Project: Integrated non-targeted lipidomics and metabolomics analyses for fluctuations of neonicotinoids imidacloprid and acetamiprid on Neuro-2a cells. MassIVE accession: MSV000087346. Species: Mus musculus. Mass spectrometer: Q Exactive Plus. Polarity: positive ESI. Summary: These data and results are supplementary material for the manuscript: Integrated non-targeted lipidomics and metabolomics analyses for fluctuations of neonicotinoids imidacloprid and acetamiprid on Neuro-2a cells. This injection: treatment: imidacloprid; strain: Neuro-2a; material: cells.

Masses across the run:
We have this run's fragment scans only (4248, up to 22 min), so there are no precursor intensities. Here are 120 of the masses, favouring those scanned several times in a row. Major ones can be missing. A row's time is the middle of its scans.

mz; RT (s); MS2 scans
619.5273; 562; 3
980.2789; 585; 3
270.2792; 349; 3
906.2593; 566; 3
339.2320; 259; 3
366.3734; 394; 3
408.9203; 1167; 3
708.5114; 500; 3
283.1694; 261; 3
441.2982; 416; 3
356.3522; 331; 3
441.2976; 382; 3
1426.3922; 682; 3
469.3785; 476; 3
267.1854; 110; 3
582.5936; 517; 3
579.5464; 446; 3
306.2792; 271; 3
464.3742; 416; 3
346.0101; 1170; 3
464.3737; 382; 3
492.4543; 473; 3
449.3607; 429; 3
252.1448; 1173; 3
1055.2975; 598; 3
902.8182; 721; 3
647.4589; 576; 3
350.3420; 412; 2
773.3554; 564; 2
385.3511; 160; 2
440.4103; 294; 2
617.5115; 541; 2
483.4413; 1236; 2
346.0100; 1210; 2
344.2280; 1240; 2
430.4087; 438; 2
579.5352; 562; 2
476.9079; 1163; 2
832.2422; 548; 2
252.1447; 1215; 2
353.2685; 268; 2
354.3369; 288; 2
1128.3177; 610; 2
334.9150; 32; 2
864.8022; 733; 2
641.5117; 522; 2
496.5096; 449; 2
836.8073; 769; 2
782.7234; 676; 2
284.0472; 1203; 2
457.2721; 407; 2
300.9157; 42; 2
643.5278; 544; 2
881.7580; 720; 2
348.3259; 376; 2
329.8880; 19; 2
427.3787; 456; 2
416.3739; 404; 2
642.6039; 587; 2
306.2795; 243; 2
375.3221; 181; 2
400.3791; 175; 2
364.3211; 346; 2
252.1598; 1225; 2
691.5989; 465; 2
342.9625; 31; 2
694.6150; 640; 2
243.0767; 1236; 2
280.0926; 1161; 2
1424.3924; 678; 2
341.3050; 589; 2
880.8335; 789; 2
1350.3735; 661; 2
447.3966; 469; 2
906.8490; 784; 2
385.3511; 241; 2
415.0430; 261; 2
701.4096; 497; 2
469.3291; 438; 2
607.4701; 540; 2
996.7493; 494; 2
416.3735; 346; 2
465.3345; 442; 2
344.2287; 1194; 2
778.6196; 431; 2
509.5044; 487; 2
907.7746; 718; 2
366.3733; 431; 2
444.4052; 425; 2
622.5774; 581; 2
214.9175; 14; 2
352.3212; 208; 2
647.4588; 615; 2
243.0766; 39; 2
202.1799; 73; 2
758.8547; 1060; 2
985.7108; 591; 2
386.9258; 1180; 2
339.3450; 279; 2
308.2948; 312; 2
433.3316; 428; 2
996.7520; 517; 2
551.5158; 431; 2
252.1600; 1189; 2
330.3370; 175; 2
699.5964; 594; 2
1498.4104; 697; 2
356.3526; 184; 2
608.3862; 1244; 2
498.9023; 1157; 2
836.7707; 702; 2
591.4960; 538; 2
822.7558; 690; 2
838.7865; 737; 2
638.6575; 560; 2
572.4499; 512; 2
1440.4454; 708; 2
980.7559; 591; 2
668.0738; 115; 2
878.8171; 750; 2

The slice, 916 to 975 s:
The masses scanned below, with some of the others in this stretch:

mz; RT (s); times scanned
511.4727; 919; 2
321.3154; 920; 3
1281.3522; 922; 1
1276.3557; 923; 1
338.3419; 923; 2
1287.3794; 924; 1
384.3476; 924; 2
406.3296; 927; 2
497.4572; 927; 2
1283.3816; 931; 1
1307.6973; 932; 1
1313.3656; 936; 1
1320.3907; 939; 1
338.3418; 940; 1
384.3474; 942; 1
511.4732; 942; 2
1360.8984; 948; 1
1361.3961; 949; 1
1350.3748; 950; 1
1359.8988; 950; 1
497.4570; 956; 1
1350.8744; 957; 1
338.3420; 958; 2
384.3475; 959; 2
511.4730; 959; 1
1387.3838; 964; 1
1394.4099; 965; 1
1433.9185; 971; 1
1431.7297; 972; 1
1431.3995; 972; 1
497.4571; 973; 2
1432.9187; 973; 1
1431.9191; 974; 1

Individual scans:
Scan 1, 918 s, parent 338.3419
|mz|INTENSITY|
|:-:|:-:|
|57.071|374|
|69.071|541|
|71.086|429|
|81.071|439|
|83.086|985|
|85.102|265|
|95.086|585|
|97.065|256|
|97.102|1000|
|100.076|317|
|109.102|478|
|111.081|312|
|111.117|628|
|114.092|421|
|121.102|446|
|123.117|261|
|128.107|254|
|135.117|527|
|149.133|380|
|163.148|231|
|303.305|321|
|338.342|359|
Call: Ion formula C22H44NO+; adduct and structure open. Estimated probability 0.98. Class: Fatty Acyls.
Annotated peaks: 338.342: precursor; 303.305: C22H39+ (H2O + NH3 lost); 163.148: C12H19+; 149.133: C11H17+; 135.117: C10H15+; 128.107: C7H14NO+; 121.102: C9H13+; 114.092: C6H12NO+; 111.117: C8H15+; 111.081: C7H11O+; 109.102: C8H13+; 100.076: C5H10NO+; 97.102: C7H13+; 97.065: C6H9O+; 95.086: C7H11+; 85.102: C6H13+; 83.086: C6H11+; 81.071: C6H9+; 71.086: C5H11+; 69.071: C5H9+; 57.071: C4H9+

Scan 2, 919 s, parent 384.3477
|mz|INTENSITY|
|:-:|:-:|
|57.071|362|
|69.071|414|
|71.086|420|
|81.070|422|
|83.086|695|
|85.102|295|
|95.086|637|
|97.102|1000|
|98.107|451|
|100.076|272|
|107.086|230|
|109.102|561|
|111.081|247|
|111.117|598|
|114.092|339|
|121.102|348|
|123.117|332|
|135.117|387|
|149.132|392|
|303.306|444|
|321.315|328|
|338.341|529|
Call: Ion formula C23H46NO3+; adduct and structure open. Estimated probability 0.99.
Annotated peaks: 321.315: C22H41O+ (CH5NO2 lost); 303.306: C22H39+; 149.132: C11H17+; 135.117: C10H15+; 121.102: C9H13+; 114.092: C6H12NO+; 111.117: C8H15+; 111.081: C7H11O+; 109.102: C8H13+; 107.086: C8H11+; 100.076: C5H10NO+; 97.102: C7H13+; 95.086: C7H11+; 85.102: C6H13+; 83.086: C6H11+; 81.070: C6H9+; 71.086: C5H11+; 69.071: C5H9+; 57.071: C4H9+

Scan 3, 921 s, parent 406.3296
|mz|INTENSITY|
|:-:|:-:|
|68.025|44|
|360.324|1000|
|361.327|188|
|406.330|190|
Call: Ion formula C23H45NNaO3+; adduct and structure open. This ion alone may not settle the call. Estimated probability 0.97.
Annotated peaks: 406.330: precursor; 360.324: C22H43NNaO+ (CH2O2 lost)

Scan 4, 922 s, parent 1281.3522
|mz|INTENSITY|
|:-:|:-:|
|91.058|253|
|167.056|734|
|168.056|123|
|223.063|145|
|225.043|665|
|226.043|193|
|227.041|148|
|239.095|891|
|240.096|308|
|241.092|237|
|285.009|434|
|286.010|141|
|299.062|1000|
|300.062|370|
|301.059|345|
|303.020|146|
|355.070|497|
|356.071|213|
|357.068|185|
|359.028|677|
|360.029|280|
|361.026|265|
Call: Reads as siloxane background ion. Estimated probability 0.95.

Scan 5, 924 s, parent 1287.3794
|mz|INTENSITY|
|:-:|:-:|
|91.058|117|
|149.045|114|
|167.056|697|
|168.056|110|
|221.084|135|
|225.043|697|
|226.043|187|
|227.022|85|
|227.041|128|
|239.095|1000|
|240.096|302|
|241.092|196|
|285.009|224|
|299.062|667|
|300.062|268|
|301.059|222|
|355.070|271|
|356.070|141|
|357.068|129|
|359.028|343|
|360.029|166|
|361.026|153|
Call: Reads as siloxane background ion. Estimated probability 0.95.

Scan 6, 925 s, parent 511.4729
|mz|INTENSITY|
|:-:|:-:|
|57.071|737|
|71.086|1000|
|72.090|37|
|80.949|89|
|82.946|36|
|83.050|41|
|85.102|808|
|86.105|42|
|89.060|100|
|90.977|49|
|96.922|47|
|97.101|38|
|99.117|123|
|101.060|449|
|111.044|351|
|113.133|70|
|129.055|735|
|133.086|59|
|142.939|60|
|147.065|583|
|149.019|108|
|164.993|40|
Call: Ion formula C32H63O4+; adduct and structure open. Estimated probability 0.98.
Annotated peaks: 147.065: C6H11O4+; 129.055: C6H9O3+; 113.133: C8H17+; 111.044: C6H7O2+; 101.060: C5H9O2+; 99.117: C7H15+; 85.102: C6H13+; 83.050: C5H7O+; 71.086: C5H11+; 57.071: C4H9+

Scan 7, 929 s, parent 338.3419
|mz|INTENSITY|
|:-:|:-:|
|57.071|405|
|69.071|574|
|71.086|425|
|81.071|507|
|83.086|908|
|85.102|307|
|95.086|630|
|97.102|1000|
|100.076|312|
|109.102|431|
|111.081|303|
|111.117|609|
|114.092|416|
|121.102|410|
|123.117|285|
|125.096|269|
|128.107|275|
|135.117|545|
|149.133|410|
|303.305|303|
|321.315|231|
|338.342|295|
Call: Ion formula C22H44NO+; adduct and structure open. Estimated probability 0.98.
Annotated peaks: 338.342: precursor; 321.315: C22H41O+ (NH3 lost); 303.305: C22H39+ (H2O + NH3 lost); 149.133: C11H17+; 135.117: C10H15+; 128.107: C7H14NO+; 125.096: C8H13O+; 121.102: C9H13+; 114.092: C6H12NO+; 111.117: C8H15+; 111.081: C7H11O+; 109.102: C8H13+; 100.076: C5H10NO+; 97.102: C7H13+; 95.086: C7H11+; 85.102: C6H13+; 83.086: C6H11+; 81.071: C6H9+; 71.086: C5H11+; 69.071: C5H9+; 57.071: C4H9+

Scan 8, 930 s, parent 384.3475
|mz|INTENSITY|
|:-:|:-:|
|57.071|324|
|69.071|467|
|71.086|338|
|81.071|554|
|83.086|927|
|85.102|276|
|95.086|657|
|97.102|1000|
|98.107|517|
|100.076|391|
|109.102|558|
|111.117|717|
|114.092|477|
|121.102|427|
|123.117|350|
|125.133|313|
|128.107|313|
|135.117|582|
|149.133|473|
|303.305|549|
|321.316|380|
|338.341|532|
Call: Likely formula C23H45NO3 ([M+H]+, ion C23H46NO3+). Estimated probability 0.97.
Annotated peaks: 338.341: C22H44NO+ (CH2O2 lost); 321.316: C22H41O+ (CH5NO2 lost); 303.305: C22H39+; 149.133: C11H17+; 135.117: C10H15+; 128.107: C7H14NO+; 125.133: C9H17+; 121.102: C9H13+; 114.092: C6H12NO+; 111.117: C8H15+; 109.102: C8H13+; 100.076: C5H10NO+; 97.102: C7H13+; 95.086: C7H11+; 85.102: C6H13+; 83.086: C6H11+; 81.071: C6H9+; 71.086: C5H11+; 69.071: C5H9+; 57.071: C4H9+

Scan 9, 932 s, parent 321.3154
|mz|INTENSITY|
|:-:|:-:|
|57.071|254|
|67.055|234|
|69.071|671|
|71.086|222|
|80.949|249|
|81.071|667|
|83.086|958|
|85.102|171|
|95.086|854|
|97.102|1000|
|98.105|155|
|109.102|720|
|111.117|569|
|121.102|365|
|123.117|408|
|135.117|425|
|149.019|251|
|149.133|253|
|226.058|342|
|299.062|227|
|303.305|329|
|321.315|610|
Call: Ion formula C22H41O+; adduct and structure open. Estimated probability 1.00.
Annotated peaks: 321.315: precursor; 303.305: C22H39+ (H2O lost); 149.133: C11H17+ (C11H24O lost); 135.117: C10H15+ (C12H26O lost); 121.102: C9H13+; 111.117: C8H15+; 109.102: C8H13+; 97.102: C7H13+; 95.086: C7H11+; 85.102: C6H13+; 83.086: C6H11+; 81.071: C6H9+; 71.086: C5H11+; 69.071: C5H9+; 67.055: C5H7+; 57.071: C4H9+

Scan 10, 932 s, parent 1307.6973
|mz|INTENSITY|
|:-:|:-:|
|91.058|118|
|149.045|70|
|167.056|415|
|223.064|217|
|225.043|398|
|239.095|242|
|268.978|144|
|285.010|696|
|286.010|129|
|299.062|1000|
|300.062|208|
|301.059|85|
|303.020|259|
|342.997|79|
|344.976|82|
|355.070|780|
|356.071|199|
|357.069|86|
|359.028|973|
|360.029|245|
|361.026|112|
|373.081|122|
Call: Reads as siloxane background ion. Estimated probability 0.95.

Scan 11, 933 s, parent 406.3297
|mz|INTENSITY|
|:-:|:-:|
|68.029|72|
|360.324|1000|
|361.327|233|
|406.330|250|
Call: Ion formula C23H45NNaO3+; adduct and structure open. This ion alone may not settle the call. Estimated probability 0.97.
Annotated peaks: 406.330: precursor; 360.324: C22H43NNaO+ (CH2O2 lost)

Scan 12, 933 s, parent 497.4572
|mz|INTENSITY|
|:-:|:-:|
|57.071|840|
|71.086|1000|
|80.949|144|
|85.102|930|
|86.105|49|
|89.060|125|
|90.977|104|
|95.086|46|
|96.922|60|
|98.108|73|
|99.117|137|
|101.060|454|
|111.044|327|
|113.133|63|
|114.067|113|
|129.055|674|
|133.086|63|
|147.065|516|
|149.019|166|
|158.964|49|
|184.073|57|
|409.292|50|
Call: Formula C31H60O4 ([M+H]+), rings plus double bonds: 2. No structure assigned.
Annotated peaks: 147.065: C6H11O4+; 129.055: C6H9O3+; 113.133: C8H17+; 111.044: C6H7O2+; 101.060: C5H9O2+; 99.117: C7H15+; 95.086: C7H11+; 85.102: C6H13+; 71.086: C5H11+; 57.071: C4H9+

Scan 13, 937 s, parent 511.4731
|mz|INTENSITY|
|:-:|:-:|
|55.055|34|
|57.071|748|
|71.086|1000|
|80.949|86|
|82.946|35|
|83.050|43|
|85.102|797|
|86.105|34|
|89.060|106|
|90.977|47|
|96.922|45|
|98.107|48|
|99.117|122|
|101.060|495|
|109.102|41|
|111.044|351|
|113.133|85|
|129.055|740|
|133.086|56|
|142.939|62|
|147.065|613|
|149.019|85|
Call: Ion formula C32H63O4+; adduct and structure open. Estimated probability 0.92.
Annotated peaks: 147.065: C6H11O4+; 129.055: C6H9O3+; 113.133: C8H17+; 111.044: C6H7O2+; 109.102: C8H13+; 101.060: C5H9O2+; 99.117: C7H15+; 85.102: C6H13+; 83.050: C5H7O+; 71.086: C5H11+; 57.071: C4H9+

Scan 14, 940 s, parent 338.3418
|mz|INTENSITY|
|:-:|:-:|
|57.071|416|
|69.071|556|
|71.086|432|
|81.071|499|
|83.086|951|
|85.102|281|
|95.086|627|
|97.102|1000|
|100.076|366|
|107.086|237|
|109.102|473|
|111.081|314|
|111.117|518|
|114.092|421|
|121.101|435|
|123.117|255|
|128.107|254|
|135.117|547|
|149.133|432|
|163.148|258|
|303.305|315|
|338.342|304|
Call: Ion formula C22H44NO+; adduct and structure open. Estimated probability 1.00.
Annotated peaks: 338.342: precursor; 303.305: C22H39+ (H2O + NH3 lost); 163.148: C12H19+; 149.133: C11H17+; 135.117: C10H15+; 128.107: C7H14NO+; 121.101: C9H13+; 114.092: C6H12NO+; 111.117: C8H15+; 111.081: C7H11O+; 109.102: C8H13+; 107.086: C8H11+; 100.076: C5H10NO+; 97.102: C7H13+; 95.086: C7H11+; 85.102: C6H13+; 83.086: C6H11+; 81.071: C6H9+; 71.086: C5H11+; 69.071: C5H9+; 57.071: C4H9+

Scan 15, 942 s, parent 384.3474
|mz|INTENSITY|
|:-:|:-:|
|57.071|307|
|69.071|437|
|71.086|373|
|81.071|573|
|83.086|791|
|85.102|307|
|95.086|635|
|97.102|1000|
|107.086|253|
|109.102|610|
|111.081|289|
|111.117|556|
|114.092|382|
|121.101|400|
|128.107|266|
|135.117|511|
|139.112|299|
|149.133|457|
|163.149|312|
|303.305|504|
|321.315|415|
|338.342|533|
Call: Ion formula C23H46NO3+; adduct and structure open. Estimated probability 0.99.
Annotated peaks: 338.342: C22H44NO+ (CH2O2 lost); 321.315: C22H41O+ (CH5NO2 lost); 303.305: C22H39+; 163.149: C12H19+; 149.133: C11H17+; 139.112: C9H15O+; 135.117: C10H15+; 128.107: C7H14NO+; 121.101: C9H13+; 114.092: C6H12NO+; 111.117: C8H15+; 111.081: C7H11O+; 109.102: C8H13+; 107.086: C8H11+; 97.102: C7H13+; 95.086: C7H11+; 85.102: C6H13+; 83.086: C6H11+; 81.071: C6H9+; 71.086: C5H11+; 69.071: C5H9+; 57.071: C4H9+

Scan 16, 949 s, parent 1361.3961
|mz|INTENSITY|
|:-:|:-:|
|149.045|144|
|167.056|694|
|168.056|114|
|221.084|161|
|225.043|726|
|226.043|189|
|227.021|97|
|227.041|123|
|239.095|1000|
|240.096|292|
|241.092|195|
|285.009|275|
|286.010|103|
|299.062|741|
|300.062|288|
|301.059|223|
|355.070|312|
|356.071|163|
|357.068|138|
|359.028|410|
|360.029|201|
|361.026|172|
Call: Reads as siloxane background ion. Estimated probability 0.95.

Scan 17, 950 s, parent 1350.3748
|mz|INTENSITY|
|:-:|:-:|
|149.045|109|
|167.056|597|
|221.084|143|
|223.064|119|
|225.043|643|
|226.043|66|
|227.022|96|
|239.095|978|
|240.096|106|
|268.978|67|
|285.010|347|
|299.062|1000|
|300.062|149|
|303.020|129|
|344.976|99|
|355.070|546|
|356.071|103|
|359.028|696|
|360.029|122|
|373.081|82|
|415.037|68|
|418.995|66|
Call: Reads as siloxane background ion. Estimated probability 0.95.

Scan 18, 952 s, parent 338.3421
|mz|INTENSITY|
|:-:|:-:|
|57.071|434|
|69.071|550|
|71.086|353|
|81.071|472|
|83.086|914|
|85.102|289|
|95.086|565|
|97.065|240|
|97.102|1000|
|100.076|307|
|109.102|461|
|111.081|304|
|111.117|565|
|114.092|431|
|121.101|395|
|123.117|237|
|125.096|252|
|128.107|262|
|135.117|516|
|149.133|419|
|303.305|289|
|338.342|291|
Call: Ion formula C22H44NO+; adduct and structure open. Estimated probability 0.98.
Annotated peaks: 338.342: precursor; 303.305: C22H39+ (H2O + NH3 lost); 149.133: C11H17+; 135.117: C10H15+; 128.107: C7H14NO+; 125.096: C8H13O+; 121.101: C9H13+; 114.092: C6H12NO+; 111.117: C8H15+; 111.081: C7H11O+; 109.102: C8H13+; 100.076: C5H10NO+; 97.102: C7H13+; 97.065: C6H9O+; 95.086: C7H11+; 85.102: C6H13+; 83.086: C6H11+; 81.071: C6H9+; 71.086: C5H11+; 69.071: C5H9+; 57.071: C4H9+

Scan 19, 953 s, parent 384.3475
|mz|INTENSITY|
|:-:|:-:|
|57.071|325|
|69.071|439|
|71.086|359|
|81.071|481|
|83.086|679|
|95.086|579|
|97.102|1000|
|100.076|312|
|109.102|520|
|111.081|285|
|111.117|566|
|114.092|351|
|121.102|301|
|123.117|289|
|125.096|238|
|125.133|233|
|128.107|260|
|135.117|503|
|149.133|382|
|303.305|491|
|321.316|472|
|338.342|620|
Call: Likely formula C23H45NO3 ([M+H]+, ion C23H46NO3+). Estimated probability 0.95.
Ranked candidates for C23H45NO3 [M+H]+: 23-amino-23-oxotricosanoic acid, NC(=O)CCCCCCCCCCCCCCCCCCCCCC(=O)O 0.14; none of these 0.86
Annotated peaks: 338.342: C22H44NO+ (CH2O2 lost); 321.316: C22H41O+ (CH5NO2 lost); 303.305: C22H39+; 149.133: C11H17+; 135.117: C10H15+; 128.107: C7H14NO+; 125.133: C9H17+; 125.096: C8H13O+; 121.102: C9H13+; 114.092: C6H12NO+; 111.117: C8H15+; 111.081: C7H11O+; 109.102: C8H13+; 100.076: C5H10NO+; 97.102: C7H13+; 95.086: C7H11+; 83.086: C6H11+; 81.071: C6H9+; 71.086: C5H11+; 69.071: C5H9+; 57.071: C4H9+

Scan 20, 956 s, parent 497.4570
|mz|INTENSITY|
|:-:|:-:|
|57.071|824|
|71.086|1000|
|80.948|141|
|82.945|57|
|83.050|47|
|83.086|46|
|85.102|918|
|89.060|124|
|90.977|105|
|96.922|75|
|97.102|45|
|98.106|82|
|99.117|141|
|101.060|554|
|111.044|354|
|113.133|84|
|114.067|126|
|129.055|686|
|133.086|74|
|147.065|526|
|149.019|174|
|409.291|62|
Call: C31H61O4+ fits the precursor's mass; [M+H]+ of C31H60O4. Structure not assigned.
Annotated peaks: 147.065: C6H11O4+; 129.055: C6H9O3+; 113.133: C8H17+; 111.044: C6H7O2+; 101.060: C5H9O2+; 99.117: C7H15+; 97.102: C7H13+; 85.102: C6H13+; 83.086: C6H11+; 83.050: C5H7O+; 71.086: C5H11+; 57.071: C4H9+

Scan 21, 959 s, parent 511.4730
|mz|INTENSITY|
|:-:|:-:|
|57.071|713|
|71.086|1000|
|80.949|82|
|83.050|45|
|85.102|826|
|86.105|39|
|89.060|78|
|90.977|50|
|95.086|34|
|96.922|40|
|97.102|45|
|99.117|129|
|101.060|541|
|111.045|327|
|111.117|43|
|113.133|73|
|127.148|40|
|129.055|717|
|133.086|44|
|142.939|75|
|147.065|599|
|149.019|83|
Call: Ion formula C32H63O4+; adduct and structure open. Estimated probability 0.98.
Annotated peaks: 147.065: C6H11O4+; 129.055: C6H9O3+; 127.148: C9H19+; 113.133: C8H17+; 111.117: C8H15+; 111.045: C6H7O2+; 101.060: C5H9O2+; 99.117: C7H15+; 97.102: C7H13+; 85.102: C6H13+; 83.050: C5H7O+; 71.086: C5H11+; 57.071: C4H9+

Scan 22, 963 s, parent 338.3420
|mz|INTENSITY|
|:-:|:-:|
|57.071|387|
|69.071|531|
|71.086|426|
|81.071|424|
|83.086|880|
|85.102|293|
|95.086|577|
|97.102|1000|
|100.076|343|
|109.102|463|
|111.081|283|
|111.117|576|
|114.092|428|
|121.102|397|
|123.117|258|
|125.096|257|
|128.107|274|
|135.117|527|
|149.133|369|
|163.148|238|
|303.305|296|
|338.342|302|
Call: Ion formula C22H44NO+; adduct and structure open. Estimated probability 0.98. Class: Fatty Acyls.
Annotated peaks: 338.342: precursor; 303.305: C22H39+ (H2O + NH3 lost); 163.148: C12H19+; 149.133: C11H17+; 135.117: C10H15+; 128.107: C7H14NO+; 125.096: C8H13O+; 121.102: C9H13+; 114.092: C6H12NO+; 111.117: C8H15+; 111.081: C7H11O+; 109.102: C8H13+; 100.076: C5H10NO+; 97.102: C7H13+; 95.086: C7H11+; 85.102: C6H13+; 83.086: C6H11+; 81.071: C6H9+; 71.086: C5H11+; 69.071: C5H9+; 57.071: C4H9+

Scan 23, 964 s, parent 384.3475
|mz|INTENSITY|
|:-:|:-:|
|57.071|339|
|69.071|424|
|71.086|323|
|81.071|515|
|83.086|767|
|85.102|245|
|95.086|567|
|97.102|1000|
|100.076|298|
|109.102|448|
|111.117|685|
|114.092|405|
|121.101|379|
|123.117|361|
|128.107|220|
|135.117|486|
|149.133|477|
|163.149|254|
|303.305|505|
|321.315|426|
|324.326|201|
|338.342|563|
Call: Ion formula C23H46NO3+; adduct and structure open. Estimated probability 0.99.
Annotated peaks: 338.342: C22H44NO+ (CH2O2 lost); 324.326: C21H42NO+ (C2H4O2 lost); 321.315: C22H41O+ (CH5NO2 lost); 303.305: C22H39+; 163.149: C12H19+; 149.133: C11H17+; 135.117: C10H15+; 128.107: C7H14NO+; 121.101: C9H13+; 114.092: C6H12NO+; 111.117: C8H15+; 109.102: C8H13+; 100.076: C5H10NO+; 97.102: C7H13+; 95.086: C7H11+; 85.102: C6H13+; 83.086: C6H11+; 81.071: C6H9+; 71.086: C5H11+; 69.071: C5H9+; 57.071: C4H9+

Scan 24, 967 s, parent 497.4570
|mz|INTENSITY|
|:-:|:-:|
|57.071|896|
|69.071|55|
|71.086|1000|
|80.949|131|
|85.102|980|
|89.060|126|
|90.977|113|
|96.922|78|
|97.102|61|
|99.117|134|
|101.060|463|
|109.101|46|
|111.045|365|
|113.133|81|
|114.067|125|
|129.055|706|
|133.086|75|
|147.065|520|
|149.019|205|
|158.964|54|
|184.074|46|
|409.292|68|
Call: Formula C31H60O4 ([M+H]+), rings plus double bonds: 2. No structure assigned.
Annotated peaks: 147.065: C6H11O4+; 129.055: C6H9O3+; 113.133: C8H17+; 111.045: C6H7O2+; 109.101: C8H13+; 101.060: C5H9O2+; 99.117: C7H15+; 97.102: C7H13+; 85.102: C6H13+; 71.086: C5H11+; 69.071: C5H9+; 57.071: C4H9+

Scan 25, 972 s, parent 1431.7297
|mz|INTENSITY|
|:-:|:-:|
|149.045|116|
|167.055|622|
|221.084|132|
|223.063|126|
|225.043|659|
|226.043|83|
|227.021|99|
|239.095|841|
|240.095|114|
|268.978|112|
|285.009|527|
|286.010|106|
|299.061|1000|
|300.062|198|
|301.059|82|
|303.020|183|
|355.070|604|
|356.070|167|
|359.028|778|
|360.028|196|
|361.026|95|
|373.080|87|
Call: Reads as siloxane background ion. Estimated probability 0.95.

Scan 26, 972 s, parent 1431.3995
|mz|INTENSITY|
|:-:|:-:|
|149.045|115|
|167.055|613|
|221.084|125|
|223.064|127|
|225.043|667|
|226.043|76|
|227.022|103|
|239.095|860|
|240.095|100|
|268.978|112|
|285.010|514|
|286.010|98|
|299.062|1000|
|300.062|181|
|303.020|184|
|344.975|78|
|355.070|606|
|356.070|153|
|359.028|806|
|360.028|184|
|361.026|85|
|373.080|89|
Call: Reads as siloxane background ion. Estimated probability 0.95.

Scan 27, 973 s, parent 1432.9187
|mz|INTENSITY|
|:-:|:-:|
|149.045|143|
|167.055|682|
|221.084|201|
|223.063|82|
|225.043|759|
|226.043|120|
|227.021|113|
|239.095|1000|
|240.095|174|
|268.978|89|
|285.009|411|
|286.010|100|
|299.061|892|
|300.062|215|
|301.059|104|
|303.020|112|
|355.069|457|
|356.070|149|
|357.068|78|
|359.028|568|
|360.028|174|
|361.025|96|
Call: Reads as siloxane background ion. Estimated probability 0.95.

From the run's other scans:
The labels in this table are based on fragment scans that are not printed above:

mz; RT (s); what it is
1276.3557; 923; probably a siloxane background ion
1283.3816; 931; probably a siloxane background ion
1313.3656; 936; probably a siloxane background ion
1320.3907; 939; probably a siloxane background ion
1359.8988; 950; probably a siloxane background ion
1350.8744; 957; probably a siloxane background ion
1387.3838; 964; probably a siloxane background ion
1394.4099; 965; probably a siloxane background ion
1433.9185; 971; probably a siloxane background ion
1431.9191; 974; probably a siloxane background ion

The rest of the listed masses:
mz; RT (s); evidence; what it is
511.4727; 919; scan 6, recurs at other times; C32H63O4+ (perhaps background, or a peak's tail)
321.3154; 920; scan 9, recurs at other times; C22H41O+ (perhaps background, or a peak's tail)
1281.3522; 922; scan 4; probably a siloxane background ion
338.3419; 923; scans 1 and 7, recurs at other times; C22H44NO+ (perhaps background, or a peak's tail)
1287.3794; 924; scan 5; probably a siloxane background ion
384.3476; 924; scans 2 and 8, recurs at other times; probably C23H45NO3 [M+H]+ (perhaps background, or a peak's tail)
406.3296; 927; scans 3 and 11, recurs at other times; probably C23H45NNaO3+ (perhaps background, or a peak's tail)
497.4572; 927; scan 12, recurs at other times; probably C31H60O4 [M+H]+ (perhaps background, or a peak's tail)
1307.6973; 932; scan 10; probably a siloxane background ion
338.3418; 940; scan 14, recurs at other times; C22H44NO+ (perhaps background, or a peak's tail)
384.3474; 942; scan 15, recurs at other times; C23H46NO3+ (perhaps background, or a peak's tail)
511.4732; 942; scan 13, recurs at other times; C32H63O4+ (perhaps background, or a peak's tail)
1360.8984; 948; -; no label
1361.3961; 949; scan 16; probably a siloxane background ion
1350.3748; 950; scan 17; probably a siloxane background ion
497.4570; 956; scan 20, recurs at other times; probably C31H60O4 [M+H]+ (perhaps background, or a peak's tail)
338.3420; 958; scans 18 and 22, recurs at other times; C22H44NO+ (perhaps background, or a peak's tail)
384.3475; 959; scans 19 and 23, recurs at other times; probably C23H45NO3 [M+H]+ (perhaps background, or a peak's tail)
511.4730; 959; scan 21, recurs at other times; C32H63O4+ (perhaps background, or a peak's tail)
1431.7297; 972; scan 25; probably a siloxane background ion
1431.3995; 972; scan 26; probably a siloxane background ion
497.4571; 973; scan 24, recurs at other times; probably C31H60O4 [M+H]+ (perhaps background, or a peak's tail)
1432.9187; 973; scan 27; probably a siloxane background ion